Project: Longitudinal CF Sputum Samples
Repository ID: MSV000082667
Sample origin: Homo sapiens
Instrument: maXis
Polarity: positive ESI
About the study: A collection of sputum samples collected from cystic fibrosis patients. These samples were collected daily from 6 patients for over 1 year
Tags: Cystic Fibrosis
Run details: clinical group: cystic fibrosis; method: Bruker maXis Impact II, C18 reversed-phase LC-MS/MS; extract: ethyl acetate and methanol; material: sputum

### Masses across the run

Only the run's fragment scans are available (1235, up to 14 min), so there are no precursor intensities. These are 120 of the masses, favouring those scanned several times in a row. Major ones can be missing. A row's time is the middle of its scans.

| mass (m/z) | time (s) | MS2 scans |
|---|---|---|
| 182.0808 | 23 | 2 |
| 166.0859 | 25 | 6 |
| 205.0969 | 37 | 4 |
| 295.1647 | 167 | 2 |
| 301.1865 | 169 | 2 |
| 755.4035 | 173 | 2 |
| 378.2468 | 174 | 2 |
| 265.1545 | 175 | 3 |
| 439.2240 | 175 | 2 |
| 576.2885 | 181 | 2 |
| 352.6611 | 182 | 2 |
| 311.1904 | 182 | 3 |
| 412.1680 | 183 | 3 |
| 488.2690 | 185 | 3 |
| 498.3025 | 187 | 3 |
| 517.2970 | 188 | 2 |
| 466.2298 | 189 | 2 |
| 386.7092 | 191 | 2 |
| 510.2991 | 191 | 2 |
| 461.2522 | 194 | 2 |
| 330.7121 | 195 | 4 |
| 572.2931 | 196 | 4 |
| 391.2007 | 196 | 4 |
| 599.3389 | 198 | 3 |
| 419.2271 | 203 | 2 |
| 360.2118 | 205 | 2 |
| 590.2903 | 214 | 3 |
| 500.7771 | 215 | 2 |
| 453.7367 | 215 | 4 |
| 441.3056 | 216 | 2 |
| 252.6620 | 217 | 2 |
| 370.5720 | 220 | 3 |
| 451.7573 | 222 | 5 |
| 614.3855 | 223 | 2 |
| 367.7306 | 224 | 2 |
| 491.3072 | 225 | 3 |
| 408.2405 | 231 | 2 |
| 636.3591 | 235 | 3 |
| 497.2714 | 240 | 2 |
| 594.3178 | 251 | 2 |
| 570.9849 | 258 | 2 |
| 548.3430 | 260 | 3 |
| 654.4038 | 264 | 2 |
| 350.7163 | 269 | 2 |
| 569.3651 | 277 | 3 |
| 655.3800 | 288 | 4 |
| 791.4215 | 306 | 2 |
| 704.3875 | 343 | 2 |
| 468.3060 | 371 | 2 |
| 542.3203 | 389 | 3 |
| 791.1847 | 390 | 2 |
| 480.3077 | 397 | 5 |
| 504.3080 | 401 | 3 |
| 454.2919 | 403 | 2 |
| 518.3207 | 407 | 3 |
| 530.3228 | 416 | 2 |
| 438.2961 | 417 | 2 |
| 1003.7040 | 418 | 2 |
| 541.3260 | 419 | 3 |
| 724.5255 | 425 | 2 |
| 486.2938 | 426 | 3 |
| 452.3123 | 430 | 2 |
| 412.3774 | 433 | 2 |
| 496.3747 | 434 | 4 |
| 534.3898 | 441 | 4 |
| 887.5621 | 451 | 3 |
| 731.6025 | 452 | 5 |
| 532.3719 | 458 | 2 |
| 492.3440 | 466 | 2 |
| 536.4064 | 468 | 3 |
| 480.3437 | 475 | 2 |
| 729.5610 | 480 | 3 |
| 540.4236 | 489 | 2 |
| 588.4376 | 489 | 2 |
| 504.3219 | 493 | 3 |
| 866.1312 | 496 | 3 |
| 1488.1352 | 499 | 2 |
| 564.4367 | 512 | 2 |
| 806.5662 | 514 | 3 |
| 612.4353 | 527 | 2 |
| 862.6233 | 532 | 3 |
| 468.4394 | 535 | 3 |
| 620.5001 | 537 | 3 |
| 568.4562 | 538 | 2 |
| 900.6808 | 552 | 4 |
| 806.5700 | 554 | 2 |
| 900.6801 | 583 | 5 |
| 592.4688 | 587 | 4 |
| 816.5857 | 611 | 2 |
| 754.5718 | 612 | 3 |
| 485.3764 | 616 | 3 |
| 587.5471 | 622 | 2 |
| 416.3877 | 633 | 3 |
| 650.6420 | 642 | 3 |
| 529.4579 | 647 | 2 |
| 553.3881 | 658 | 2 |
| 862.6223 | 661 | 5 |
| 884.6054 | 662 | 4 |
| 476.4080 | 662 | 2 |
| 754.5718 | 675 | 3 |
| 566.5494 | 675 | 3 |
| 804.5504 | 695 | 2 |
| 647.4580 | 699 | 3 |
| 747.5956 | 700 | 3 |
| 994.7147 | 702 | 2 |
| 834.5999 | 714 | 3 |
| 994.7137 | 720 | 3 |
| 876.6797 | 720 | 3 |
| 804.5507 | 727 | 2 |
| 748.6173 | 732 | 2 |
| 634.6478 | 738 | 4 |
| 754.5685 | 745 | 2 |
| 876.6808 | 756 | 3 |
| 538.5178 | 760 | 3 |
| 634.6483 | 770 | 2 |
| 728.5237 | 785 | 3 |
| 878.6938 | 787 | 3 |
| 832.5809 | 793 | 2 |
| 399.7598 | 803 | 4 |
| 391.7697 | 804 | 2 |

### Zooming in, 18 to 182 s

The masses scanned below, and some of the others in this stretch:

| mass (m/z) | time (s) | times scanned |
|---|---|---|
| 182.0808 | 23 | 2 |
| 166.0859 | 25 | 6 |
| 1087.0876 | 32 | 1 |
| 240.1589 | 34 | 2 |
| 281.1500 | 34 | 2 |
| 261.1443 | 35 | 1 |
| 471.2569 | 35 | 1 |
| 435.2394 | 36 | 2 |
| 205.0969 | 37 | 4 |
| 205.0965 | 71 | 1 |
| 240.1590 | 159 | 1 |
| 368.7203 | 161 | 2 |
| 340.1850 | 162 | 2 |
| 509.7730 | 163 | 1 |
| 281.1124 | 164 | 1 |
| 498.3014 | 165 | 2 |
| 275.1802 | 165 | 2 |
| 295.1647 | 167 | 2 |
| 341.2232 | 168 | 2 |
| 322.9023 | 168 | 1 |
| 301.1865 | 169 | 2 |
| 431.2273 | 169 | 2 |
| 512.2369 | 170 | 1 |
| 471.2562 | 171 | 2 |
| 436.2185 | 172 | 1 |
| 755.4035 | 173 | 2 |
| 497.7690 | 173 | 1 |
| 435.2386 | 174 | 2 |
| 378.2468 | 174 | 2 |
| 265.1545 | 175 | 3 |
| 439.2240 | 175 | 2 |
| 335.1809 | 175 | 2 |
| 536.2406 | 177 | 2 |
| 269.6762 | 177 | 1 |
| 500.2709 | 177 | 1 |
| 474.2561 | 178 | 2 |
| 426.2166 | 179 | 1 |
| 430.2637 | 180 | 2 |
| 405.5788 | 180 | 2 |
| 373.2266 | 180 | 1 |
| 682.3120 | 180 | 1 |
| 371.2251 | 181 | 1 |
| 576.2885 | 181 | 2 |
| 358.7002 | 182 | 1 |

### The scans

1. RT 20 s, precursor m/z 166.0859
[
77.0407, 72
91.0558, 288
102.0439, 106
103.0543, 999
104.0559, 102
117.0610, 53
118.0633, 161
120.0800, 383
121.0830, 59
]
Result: Mass differences fit CH2O2 to 120.0800. [M+H]+ of C9H11NO2; a weak lead is Phenylalanine, NC(Cc1ccccc1)C(=O)O or something close to it. This scan alone may not settle the call. (p = 0.50).
Possible structures for C9H11NO2 [M+H]+ (probability):
0.29 Phenylalanine, NC(Cc1ccccc1)C(=O)O
0.71 other

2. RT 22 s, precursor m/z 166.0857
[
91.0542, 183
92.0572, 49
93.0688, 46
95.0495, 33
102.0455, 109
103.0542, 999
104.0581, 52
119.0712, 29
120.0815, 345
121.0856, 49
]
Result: Mass differences fit CH2O2 to 120.0815, C2H5NO2 to 91.0542. Fragments: 120.0815 C8H10N+, 103.0542 C8H7+, 93.0688 C7H9+, 91.0542 C7H7+. [M+H]+ of C9H11NO2; best candidate, uncertain: Phenylalanine, NC(Cc1ccccc1)C(=O)O. (p = 0.68).
Possible structures for C9H11NO2 [M+H]+ (probability):
0.68 Phenylalanine, NC(Cc1ccccc1)C(=O)O
0.32 other

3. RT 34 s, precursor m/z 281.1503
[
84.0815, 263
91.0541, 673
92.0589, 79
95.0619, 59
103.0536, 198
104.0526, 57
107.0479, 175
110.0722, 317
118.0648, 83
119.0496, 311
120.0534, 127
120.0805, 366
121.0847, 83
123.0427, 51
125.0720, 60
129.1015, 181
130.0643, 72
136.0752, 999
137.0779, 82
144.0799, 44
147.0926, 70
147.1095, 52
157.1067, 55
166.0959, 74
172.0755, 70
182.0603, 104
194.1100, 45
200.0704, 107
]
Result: Peaks explained: 136.0752 C8H10NO+, 120.0805 C8H10N+, 119.0496 C8H7O+, 91.0541 C7H7+. C14H21N2O4+; most likely C14H20N2O4 as [M+H]+. No structure assigned. (p = 0.93)

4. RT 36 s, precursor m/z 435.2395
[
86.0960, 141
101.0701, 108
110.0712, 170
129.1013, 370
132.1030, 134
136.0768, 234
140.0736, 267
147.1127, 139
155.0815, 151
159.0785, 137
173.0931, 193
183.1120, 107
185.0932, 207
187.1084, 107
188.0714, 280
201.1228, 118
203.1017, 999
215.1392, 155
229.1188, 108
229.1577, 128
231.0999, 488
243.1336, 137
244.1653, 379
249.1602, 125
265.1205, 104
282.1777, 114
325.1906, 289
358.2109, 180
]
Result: Small ions: 155.0815 C7H11N2O2+, 147.1127 C6H15N2O2+, 110.0712 C5H8N3+, 101.0701 C4H9N2O+, 86.0960 C5H12N+. Often a marker: 110.0712 (histidine immonium); isomers are possible. No formula scored well. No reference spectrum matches.

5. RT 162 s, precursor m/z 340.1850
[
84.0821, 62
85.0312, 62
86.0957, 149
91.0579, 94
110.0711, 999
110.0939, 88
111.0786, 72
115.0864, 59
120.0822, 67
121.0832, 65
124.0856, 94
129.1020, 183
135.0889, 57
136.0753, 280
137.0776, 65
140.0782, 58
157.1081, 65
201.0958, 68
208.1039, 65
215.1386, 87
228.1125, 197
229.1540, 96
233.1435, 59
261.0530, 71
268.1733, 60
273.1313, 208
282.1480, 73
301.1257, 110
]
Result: Small ions: 157.1081 C6H13N4O+, 136.0753 C8H10NO+, 129.1020 C6H13N2O+, 110.0711 C5H8N3+, 86.0957 C5H12N+. Often a marker: 136.0753 (tyrosine immonium), 110.0711 (histidine immonium); isomers are possible. No formula scored well. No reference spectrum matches.

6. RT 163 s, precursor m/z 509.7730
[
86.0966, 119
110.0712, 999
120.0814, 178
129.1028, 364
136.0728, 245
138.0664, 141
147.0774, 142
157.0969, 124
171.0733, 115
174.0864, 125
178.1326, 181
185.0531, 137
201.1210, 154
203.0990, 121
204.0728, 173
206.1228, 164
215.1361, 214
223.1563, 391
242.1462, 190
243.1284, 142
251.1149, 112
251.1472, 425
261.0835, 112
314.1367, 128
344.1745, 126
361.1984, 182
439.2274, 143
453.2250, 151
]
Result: Small ions: 174.0864 C6H12N3O3+, 157.0969 C7H13N2O2+, 110.0712 C5H8N3+, 86.0966 C5H12N+. Often a marker: 110.0712 (histidine immonium); isomers are possible. No formula scored well. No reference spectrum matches.

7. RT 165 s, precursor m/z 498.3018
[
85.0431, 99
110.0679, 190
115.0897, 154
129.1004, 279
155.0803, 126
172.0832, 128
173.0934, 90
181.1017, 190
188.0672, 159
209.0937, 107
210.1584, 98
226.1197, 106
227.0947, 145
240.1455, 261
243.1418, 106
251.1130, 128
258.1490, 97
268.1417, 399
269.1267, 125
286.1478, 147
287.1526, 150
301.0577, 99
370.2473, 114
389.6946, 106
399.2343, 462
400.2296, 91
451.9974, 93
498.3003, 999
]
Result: Ion formula probably C22H40N7O6+. This scan alone may not settle the call. (p = 0.70).
Possible structures for C22H39N7O6 [M+H]+ (probability):
0.08 CC(C)CC(NC(=O)C(CCCNC(=N)N)NC(=O)C1CCC(=O)N1)C(=O)NC(C(=O)O)C(C)C (in silico)
0.03 CCC(C)C(NC(=O)C(CCCNC(=N)N)NC(=O)C1CCC(=O)N1)C(=O)NC(C(=O)O)C(C)C (in silico)
0.89 other

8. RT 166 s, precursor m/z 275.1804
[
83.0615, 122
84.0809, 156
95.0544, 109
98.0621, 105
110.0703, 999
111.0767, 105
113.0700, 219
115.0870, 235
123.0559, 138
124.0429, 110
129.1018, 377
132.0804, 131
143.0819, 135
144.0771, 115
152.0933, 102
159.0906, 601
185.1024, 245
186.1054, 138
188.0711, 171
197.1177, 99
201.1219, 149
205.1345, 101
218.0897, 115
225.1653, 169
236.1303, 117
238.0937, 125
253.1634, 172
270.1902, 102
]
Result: Small ions: 115.0870 C5H11N2O+, 84.0809 C5H10N+. Often a marker: 84.0809 (lysine or pipecolate immonium); isomers are possible. No formula scored well. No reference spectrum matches.

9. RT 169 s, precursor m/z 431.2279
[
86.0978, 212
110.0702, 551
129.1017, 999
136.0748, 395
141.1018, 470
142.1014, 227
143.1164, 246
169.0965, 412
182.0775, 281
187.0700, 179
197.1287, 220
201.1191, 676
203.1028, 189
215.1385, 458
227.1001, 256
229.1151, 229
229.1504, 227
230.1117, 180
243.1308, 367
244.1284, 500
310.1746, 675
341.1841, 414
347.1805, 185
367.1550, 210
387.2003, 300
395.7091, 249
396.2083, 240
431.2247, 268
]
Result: Small ions: 141.1018 C7H13N2O+. No formula scored well. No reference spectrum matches.

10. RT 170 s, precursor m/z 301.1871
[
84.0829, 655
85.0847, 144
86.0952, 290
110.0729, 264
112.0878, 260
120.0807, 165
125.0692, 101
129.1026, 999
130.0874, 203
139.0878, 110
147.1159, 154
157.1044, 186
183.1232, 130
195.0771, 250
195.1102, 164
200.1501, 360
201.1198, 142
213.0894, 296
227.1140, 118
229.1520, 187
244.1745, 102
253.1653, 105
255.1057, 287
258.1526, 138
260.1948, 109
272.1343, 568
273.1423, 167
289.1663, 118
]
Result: Small ions: 147.1159 C11H15+, 129.1026 C6H13N2O+, 120.0807 C8H10N+. Often a marker: 120.0807 (phenylalanine immonium); isomers are possible. No formula scored well. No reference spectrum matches.

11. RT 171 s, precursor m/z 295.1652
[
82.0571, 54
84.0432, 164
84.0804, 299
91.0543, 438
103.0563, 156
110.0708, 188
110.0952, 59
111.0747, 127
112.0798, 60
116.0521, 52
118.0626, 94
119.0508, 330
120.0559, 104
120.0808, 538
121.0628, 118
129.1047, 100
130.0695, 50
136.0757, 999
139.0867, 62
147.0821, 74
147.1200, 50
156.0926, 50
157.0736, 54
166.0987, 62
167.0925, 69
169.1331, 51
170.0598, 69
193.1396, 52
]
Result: Assigned product ions: 136.0757 C8H10NO+, 120.0808 C8H10N+, 91.0543 C7H7+, 84.0804 C5H10N+. [M+H]+ of C15H22N2O4; a weak lead is H-Tyr-Ile-OH, CCC(C)C(NC(=O)C(N)Cc1ccc(O)cc1)C(=O)O or something close to it. (p = 0.56) Class: Carboxylic acids and derivatives.

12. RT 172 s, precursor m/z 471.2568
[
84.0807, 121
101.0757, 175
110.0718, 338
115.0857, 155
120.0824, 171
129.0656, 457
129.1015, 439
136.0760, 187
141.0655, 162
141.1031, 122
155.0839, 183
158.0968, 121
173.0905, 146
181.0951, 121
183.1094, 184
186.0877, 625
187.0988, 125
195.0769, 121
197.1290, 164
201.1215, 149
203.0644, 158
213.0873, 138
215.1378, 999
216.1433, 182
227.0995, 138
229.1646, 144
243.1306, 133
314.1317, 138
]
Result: Ion formula probably C20H35N6O7+. This scan alone may not settle the call. (p = 0.72)

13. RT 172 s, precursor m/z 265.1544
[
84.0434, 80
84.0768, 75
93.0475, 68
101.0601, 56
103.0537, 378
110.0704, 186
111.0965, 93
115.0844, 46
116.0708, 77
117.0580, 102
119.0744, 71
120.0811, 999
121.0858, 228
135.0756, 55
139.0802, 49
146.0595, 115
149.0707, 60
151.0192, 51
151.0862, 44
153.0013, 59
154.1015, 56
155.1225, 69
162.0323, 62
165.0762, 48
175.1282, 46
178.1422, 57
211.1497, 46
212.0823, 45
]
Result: Assigned product ions: 146.0595 C9H8NO+, 120.0811 C8H10N+, 103.0537 C8H7+, 84.0434 C4H6NO+. C14H21N2O3+; most likely C14H20N2O3 as [M+H]+. No structure assigned. (p = 0.81).
Possible structures for C14H20N2O3 [M+H]+ (probability):
0.23 Phenylalanylvaline, CC(C)C(NC(=O)C(N)Cc1ccccc1)C(=O)O
0.77 other

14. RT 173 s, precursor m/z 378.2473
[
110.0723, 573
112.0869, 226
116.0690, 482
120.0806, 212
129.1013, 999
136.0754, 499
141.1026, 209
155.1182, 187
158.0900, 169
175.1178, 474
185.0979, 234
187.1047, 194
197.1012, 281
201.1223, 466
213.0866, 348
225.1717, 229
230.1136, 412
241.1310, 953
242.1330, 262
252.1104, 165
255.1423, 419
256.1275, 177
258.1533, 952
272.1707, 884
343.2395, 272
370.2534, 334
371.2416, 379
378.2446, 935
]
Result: Small ions: 155.1182 C8H15N2O+, 141.1026 C7H13N2O+, 136.0754 C8H10NO+, 120.0806 C8H10N+, 112.0869 C5H10N3+. Often a marker: 136.0754 (tyrosine immonium), 120.0806 (phenylalanine immonium); isomers are possible. No formula scored well. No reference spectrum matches.

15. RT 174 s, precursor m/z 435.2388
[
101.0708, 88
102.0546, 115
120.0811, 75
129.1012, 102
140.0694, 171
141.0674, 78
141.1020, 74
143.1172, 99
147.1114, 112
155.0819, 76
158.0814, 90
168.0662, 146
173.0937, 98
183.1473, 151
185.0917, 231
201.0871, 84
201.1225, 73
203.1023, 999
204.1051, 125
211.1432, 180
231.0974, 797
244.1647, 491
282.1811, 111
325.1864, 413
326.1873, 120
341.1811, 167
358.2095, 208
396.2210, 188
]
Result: Likely magnesium adduct ion: MgC15H38N3O8Na+. (p = 0.59)

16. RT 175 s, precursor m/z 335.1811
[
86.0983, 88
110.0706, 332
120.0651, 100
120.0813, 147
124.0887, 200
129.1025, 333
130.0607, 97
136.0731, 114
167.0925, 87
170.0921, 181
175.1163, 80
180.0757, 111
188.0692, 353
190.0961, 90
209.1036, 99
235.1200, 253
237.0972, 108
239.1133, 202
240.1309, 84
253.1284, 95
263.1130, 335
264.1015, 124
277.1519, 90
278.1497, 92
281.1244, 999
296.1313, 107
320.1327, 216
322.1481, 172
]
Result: Small ions: 170.0921 C7H12N3O2+, 167.0925 C7H11N4O+, 129.1025 C6H13N2O+, 120.0651 C4H10NO3+, 110.0706 C5H8N3+. Often a marker: 110.0706 (histidine immonium); isomers are possible. No formula scored well. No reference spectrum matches.

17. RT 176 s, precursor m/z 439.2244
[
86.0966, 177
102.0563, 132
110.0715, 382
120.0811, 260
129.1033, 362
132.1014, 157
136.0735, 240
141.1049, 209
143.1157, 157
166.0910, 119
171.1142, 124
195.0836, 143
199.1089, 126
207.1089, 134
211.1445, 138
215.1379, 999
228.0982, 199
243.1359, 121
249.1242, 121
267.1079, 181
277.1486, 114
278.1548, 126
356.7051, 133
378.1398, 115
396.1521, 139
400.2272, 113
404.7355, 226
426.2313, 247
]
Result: Small ions: 132.1014 C6H14NO2+, 120.0811 C8H10N+, 86.0966 C5H12N+. Often a marker: 120.0811 (phenylalanine immonium), 86.0966 (leucine or isoleucine immonium); isomers are possible. No formula scored well. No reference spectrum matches.

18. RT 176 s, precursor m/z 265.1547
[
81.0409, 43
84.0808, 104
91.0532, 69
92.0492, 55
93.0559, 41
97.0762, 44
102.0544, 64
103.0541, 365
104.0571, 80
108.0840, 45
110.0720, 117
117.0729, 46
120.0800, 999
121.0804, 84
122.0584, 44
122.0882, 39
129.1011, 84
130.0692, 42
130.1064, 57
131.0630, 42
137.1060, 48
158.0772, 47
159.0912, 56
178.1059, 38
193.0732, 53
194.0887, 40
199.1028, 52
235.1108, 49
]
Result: Assigned product ions: 120.0800 C8H10N+, 103.0541 C8H7+, 84.0808 C5H10N+. Ion formula probably C14H21N2O3+. (p = 0.69)

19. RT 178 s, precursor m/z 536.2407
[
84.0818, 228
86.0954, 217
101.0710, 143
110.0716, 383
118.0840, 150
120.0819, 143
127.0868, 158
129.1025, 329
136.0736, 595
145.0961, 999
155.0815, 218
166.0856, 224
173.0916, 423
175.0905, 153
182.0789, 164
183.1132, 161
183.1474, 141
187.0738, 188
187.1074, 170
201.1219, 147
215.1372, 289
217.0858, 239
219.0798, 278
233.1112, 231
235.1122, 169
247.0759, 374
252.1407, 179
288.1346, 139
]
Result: Small ions: 173.0916 C7H13N2O3+, 155.0815 C7H11N2O2+, 129.1025 C6H13N2O+, 127.0868 C6H11N2O+, 101.0710 C4H9N2O+. No formula scored well. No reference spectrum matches.

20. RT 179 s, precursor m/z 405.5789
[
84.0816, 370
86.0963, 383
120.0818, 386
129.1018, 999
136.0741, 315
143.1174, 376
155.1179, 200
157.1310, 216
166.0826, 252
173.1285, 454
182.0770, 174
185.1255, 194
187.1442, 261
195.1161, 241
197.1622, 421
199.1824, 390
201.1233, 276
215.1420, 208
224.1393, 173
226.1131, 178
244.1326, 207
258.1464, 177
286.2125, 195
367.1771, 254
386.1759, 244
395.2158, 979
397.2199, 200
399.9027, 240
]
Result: Small ions: 173.1285 C8H17N2O2+, 155.1179 C8H15N2O+, 143.1174 C7H15N2O+, 129.1018 C6H13N2O+, 86.0963 C5H12N+. Often a marker: 86.0963 (leucine or isoleucine immonium); isomers are possible. No formula scored well. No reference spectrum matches.

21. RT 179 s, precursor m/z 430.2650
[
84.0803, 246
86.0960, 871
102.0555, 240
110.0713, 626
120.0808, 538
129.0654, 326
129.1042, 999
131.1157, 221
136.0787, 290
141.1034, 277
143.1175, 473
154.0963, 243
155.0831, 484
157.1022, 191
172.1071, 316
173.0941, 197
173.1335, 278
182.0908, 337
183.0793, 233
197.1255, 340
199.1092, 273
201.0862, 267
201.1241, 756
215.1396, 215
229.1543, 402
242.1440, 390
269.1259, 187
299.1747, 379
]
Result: Small ions: 143.1175 C7H15N2O+, 129.0654 C5H9N2O2+, 120.0808 C8H10N+, 110.0713 C5H8N3+, 86.0960 C5H12N+. Often a marker: 120.0808 (phenylalanine immonium), 110.0713 (histidine immonium), 86.0960 (leucine or isoleucine immonium); isomers are possible. No formula scored well. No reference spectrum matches.

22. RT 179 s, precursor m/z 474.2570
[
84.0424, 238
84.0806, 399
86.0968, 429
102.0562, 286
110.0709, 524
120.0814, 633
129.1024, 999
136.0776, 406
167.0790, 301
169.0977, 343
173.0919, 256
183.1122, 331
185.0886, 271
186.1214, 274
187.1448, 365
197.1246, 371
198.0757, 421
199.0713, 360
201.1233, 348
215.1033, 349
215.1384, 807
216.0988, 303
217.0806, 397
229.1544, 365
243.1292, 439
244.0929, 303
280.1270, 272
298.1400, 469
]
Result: Ion formula probably C20H36N5O8+. This scan alone may not settle the call. (p = 0.74)

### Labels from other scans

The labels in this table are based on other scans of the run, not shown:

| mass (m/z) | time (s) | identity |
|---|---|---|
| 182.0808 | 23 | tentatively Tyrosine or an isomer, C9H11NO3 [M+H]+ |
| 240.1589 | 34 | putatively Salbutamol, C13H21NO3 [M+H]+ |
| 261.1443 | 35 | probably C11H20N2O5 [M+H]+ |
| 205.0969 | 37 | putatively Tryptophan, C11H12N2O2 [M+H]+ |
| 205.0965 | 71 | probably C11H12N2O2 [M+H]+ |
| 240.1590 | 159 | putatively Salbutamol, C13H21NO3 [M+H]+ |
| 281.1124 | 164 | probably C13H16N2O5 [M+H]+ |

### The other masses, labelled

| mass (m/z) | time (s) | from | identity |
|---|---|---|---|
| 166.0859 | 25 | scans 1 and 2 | tentatively Phenylalanine or an isomer, C9H11NO2 [M+H]+ |
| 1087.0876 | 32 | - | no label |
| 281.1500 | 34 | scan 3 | probably C14H20N2O4 [M+H]+ |
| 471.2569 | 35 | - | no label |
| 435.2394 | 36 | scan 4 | no label |
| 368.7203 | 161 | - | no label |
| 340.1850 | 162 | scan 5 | no label |
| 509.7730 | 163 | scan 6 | no label |
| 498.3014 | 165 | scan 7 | tentatively C22H40N7O6+ |
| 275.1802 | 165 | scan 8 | no label |
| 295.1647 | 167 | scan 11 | tentatively H-Tyr-Ile-OH or an isomer, C15H22N2O4 [M+H]+ |
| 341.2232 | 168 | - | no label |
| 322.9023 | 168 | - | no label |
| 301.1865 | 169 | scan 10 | no label |
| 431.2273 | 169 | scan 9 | no label |
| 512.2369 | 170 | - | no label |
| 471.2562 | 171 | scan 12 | tentatively C20H35N6O7+ |
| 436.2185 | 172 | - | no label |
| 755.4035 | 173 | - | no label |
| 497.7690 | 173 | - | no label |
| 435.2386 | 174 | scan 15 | probably a magnesium adduct ion |
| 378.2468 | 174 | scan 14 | no label |
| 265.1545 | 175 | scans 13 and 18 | probably C14H20N2O3 [M+H]+ |
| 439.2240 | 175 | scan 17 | no label |
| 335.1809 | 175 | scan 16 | no label |
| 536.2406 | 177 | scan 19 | no label |
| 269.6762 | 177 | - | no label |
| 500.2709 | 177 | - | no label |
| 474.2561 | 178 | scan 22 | tentatively C20H36N5O8+ |
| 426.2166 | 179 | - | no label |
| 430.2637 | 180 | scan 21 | no label |
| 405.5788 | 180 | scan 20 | no label |
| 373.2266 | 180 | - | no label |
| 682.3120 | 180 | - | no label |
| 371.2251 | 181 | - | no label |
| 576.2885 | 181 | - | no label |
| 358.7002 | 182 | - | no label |